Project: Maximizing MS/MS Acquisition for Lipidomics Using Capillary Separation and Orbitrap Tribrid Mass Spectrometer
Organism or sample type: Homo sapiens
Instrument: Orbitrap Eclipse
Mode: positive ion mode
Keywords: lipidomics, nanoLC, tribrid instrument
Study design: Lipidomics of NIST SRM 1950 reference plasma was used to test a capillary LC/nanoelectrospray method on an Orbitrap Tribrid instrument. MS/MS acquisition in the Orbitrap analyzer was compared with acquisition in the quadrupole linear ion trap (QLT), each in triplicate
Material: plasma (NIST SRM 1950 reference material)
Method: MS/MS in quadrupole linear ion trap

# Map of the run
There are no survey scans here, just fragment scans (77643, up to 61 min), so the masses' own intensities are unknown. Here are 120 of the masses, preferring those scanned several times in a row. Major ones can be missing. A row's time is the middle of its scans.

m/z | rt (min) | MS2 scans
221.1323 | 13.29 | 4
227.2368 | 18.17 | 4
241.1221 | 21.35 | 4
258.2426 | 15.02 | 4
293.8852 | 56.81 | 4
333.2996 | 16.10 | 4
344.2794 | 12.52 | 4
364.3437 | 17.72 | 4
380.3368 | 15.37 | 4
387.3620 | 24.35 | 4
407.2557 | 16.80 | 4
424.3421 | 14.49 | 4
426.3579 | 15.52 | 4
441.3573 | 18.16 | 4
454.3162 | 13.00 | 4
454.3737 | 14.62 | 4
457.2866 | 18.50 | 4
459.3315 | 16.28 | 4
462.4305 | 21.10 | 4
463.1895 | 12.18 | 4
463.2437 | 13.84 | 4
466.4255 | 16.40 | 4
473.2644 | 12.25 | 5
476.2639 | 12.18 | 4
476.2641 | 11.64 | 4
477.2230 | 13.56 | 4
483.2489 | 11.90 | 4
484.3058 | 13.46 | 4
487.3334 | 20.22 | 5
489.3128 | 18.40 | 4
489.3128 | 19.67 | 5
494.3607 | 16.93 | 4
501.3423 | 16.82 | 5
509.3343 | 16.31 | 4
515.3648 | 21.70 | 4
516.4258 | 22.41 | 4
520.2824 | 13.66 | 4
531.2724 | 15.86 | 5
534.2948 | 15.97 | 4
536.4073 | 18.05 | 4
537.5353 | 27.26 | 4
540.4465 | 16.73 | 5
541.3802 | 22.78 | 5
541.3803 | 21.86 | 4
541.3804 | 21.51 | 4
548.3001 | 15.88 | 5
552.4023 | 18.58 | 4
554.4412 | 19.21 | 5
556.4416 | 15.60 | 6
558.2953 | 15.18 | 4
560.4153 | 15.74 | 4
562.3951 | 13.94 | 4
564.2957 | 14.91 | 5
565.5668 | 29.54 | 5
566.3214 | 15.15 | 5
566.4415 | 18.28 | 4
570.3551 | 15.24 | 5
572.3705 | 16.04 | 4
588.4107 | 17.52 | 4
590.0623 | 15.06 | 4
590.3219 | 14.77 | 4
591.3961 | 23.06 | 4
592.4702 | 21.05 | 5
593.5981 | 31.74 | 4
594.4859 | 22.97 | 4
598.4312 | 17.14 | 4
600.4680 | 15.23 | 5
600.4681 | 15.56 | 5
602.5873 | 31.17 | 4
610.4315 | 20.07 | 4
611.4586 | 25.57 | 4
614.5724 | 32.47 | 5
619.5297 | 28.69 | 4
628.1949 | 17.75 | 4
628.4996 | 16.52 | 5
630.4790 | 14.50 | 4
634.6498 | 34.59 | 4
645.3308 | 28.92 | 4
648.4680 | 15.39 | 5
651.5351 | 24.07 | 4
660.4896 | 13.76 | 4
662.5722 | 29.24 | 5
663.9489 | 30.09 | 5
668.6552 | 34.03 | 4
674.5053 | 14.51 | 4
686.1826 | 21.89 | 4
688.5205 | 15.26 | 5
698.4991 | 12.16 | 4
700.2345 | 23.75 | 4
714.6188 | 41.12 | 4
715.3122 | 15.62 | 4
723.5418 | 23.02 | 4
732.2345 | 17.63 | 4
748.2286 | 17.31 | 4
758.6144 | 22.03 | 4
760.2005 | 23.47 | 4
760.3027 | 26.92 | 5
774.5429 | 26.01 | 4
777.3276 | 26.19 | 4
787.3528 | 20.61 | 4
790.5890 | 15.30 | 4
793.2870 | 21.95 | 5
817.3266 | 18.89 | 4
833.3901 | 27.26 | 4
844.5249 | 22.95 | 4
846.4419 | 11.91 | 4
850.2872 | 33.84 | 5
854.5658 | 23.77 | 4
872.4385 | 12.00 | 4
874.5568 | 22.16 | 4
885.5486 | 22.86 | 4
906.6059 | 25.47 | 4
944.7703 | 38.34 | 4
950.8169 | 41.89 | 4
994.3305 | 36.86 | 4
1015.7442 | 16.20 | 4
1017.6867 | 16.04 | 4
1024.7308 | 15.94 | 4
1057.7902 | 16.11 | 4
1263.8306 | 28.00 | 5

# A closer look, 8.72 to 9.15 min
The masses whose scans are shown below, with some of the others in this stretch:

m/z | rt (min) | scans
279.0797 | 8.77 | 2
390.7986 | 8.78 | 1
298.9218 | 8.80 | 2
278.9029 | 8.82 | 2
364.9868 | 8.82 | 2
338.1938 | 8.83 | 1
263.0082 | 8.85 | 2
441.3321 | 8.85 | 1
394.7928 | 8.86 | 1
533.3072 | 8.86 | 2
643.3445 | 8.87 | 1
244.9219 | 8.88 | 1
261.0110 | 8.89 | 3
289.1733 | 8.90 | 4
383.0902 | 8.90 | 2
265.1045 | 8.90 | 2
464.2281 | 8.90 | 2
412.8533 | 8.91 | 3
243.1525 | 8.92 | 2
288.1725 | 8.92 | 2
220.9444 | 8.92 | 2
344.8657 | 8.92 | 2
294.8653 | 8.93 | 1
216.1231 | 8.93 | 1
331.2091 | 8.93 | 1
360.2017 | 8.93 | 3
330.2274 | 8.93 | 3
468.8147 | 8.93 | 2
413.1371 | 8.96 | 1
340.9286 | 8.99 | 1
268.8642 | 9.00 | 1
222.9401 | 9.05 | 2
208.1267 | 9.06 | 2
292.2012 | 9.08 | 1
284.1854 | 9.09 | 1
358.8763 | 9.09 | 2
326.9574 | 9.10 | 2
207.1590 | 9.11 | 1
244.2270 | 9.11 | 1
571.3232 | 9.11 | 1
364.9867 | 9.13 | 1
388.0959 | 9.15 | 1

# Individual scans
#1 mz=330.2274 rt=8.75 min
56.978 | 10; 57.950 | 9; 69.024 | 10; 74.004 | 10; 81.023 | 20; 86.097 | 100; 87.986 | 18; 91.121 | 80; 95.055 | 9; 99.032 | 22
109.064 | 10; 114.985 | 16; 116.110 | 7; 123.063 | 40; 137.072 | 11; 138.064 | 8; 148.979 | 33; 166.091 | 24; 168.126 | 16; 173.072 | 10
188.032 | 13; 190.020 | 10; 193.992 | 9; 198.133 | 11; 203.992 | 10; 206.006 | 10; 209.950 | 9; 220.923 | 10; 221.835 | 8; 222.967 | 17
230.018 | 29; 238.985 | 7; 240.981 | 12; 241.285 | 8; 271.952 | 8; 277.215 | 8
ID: Best ion formula, uncertain: C17H32NO5+. Some main peaks are unassigned, so the spectrum may be mixed.

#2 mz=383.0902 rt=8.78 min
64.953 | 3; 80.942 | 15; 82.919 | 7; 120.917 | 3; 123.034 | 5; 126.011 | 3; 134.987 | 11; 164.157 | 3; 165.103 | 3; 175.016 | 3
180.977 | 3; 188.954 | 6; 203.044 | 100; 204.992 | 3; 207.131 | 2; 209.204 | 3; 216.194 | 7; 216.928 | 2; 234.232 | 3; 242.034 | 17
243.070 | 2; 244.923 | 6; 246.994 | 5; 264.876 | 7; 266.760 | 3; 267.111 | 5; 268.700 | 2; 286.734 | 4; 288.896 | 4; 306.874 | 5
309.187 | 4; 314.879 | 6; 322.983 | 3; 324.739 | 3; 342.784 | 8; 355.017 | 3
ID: Ranked ion formulas (unconfirmed): C19H16ClN4O3+, score 0.12. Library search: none.

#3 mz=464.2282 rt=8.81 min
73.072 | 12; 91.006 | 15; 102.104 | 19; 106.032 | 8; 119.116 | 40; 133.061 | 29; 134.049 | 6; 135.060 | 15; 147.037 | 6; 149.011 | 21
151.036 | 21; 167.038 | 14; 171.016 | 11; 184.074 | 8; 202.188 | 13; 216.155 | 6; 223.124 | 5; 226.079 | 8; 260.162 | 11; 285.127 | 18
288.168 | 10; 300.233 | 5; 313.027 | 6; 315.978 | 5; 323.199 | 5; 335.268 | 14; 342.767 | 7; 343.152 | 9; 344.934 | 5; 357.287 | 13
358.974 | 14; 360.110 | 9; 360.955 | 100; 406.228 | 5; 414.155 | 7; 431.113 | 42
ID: Best ion formula, uncertain: C24H34NO8+. Another ion of the same compound would help confirm this. Some main peaks are unassigned, so the spectrum may be mixed.

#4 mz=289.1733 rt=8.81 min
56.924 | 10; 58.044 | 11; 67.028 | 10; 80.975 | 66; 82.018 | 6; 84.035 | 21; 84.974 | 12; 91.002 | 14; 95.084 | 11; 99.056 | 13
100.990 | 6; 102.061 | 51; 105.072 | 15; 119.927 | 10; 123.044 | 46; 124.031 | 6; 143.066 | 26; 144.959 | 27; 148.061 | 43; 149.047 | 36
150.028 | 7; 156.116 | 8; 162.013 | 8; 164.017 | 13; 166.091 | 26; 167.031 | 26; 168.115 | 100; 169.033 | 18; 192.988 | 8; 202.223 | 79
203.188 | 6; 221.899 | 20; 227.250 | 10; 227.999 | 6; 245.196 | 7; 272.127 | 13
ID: No confident formula. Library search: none.

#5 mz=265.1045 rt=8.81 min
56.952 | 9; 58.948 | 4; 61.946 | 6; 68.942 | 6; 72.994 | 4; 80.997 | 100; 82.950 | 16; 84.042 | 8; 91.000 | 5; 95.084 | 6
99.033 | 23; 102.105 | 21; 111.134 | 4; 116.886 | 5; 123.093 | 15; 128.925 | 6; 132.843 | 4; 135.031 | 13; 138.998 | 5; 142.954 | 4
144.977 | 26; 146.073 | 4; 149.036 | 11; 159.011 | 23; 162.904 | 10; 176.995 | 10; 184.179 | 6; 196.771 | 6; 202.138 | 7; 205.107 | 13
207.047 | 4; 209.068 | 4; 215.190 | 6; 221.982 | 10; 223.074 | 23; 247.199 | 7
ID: Best ion formula, uncertain: C12H18NaO5+.

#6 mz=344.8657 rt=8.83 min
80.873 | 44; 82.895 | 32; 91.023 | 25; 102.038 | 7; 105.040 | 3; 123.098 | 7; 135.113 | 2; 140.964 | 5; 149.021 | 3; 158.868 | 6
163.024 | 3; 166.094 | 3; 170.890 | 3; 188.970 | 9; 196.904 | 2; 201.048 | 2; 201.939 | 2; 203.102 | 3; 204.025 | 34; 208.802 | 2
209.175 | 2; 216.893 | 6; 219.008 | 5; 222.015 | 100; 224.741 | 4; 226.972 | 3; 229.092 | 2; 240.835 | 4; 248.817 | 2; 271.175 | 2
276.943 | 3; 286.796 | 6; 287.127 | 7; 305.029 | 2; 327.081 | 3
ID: Reads as inorganic or metal-containing ion. This scan alone may not settle the call.

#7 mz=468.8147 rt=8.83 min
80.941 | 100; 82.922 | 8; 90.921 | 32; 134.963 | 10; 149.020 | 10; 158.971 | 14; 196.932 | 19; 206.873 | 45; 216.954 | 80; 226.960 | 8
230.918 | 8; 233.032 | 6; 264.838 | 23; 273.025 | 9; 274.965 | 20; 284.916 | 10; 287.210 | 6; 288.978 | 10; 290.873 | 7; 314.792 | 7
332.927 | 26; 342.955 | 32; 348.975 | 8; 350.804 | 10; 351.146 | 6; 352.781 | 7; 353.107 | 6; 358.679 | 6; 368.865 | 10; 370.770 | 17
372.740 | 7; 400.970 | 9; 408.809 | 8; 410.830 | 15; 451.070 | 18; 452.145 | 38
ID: Reads as inorganic or metal-containing ion.

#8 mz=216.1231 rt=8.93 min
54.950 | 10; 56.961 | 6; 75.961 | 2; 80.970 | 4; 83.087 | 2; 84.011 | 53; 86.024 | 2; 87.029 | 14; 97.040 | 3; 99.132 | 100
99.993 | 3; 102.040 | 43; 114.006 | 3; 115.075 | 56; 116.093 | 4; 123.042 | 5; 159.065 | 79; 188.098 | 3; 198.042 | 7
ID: Best ion formula, uncertain: C10H18NO4+. Some main peaks are unassigned, so the spectrum may be mixed.

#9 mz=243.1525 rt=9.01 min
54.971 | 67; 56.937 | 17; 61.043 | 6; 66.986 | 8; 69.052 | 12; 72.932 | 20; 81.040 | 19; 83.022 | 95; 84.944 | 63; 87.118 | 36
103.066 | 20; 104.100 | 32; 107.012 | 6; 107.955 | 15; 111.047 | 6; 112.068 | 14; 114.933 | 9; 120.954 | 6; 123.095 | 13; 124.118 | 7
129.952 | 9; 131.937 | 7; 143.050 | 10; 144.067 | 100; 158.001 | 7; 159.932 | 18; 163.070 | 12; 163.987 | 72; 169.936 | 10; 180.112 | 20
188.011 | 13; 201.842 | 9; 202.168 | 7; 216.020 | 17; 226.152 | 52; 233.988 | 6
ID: Best ion formula, uncertain: C12H23N2OS+. This scan alone may not settle the call. Some main peaks are unassigned, so the spectrum may be mixed.

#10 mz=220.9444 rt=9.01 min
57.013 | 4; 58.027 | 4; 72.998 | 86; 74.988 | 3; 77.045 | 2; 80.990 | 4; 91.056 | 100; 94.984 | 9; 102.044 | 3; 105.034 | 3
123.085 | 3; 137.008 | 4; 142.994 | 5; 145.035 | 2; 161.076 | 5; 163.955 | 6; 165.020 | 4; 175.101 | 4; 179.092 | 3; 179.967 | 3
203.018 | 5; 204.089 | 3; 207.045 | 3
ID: Reads as siloxane background ion. This scan alone may not settle the call.

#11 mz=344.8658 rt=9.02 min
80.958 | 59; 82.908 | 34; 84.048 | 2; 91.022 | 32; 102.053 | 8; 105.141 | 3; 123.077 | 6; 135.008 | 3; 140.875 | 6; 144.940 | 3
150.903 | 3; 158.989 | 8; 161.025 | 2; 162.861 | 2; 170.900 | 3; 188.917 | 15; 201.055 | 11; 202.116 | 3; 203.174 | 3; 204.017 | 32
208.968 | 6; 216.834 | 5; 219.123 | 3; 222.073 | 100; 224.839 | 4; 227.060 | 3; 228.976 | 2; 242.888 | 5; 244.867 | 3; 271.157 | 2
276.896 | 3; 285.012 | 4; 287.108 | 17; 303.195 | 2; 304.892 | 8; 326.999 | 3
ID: Reads as inorganic or metal-containing ion. This scan alone may not settle the call.

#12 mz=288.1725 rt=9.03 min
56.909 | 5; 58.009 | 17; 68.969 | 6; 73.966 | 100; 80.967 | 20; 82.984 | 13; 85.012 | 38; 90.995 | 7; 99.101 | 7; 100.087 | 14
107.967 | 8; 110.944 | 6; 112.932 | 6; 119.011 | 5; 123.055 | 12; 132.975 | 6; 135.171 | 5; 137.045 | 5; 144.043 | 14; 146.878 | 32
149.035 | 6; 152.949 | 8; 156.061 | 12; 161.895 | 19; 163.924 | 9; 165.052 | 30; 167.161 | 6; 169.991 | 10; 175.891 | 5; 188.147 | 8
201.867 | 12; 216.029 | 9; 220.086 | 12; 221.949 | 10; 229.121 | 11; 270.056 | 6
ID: No confident formula. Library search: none.

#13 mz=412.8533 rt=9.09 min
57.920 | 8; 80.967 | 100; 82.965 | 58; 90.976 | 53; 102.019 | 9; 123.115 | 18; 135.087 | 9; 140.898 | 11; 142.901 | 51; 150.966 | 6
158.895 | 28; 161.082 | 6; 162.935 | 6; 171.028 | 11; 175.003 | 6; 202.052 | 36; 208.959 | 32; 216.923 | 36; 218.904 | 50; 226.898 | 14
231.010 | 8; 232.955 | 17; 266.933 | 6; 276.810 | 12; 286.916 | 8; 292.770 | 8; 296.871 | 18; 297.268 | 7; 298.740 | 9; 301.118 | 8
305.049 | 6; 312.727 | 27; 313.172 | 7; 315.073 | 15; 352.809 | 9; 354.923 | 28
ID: Reads as inorganic or metal-containing ion.

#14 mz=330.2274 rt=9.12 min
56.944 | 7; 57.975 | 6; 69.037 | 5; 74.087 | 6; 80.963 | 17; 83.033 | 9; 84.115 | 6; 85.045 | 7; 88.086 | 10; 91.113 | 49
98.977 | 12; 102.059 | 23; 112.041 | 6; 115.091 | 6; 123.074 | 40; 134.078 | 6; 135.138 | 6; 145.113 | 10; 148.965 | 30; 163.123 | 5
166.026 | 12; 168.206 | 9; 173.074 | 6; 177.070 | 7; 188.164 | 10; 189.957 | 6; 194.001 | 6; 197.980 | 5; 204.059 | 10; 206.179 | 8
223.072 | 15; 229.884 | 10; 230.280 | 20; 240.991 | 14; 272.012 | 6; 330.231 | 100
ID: No confident formula. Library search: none.

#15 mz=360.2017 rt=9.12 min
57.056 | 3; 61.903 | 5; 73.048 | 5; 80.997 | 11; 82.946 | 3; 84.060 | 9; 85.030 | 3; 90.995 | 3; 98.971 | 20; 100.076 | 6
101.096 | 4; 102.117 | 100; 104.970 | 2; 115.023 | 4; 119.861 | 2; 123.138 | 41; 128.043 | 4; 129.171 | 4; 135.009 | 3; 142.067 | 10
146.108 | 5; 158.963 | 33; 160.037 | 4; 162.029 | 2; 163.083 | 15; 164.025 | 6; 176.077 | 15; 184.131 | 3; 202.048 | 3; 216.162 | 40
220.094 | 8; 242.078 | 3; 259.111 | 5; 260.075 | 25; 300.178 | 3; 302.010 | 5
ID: The ion is C17H30NO7+. This scan alone may not settle the call. Some main peaks are unassigned, so the spectrum may be mixed.

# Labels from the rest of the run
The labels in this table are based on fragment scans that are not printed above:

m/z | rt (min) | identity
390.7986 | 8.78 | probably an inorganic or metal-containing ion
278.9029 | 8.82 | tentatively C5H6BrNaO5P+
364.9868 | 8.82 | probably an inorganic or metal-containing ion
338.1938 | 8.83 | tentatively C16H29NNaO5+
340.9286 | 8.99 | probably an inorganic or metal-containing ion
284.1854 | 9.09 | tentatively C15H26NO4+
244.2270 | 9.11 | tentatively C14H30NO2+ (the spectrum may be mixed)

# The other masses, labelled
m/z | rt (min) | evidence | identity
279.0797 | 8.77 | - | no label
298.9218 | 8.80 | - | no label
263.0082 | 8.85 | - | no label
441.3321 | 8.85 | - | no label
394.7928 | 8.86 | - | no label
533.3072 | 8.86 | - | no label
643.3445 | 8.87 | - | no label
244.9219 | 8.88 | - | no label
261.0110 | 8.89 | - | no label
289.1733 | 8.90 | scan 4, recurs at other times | no label (perhaps background, or a peak's tail)
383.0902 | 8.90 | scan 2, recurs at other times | no label (perhaps background, or a peak's tail)
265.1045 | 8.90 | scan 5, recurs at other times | tentatively C12H18NaO5+ (perhaps background, or a peak's tail)
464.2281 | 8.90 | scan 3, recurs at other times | tentatively C24H34NO8+ (the spectrum may be mixed) (perhaps background, or a peak's tail)
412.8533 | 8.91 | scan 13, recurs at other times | probably an inorganic or metal-containing ion (perhaps background, or a peak's tail)
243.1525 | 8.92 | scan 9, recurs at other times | tentatively C12H23N2OS+ (the spectrum may be mixed) (perhaps background, or a peak's tail)
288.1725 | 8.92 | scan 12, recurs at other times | no label (perhaps background, or a peak's tail)
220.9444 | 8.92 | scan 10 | probably a siloxane background ion
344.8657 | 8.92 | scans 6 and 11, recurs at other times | probably an inorganic or metal-containing ion (perhaps background, or a peak's tail)
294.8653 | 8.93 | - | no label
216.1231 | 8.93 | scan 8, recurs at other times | tentatively C10H18NO4+ (the spectrum may be mixed) (perhaps background, or a peak's tail)
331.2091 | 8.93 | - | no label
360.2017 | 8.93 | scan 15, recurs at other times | probably C17H30NO7+ (the spectrum may be mixed) (perhaps background, or a peak's tail)
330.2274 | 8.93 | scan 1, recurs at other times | tentatively C17H32NO5+ (the spectrum may be mixed) (perhaps background, or a peak's tail)
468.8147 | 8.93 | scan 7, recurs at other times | probably an inorganic or metal-containing ion (perhaps background, or a peak's tail)
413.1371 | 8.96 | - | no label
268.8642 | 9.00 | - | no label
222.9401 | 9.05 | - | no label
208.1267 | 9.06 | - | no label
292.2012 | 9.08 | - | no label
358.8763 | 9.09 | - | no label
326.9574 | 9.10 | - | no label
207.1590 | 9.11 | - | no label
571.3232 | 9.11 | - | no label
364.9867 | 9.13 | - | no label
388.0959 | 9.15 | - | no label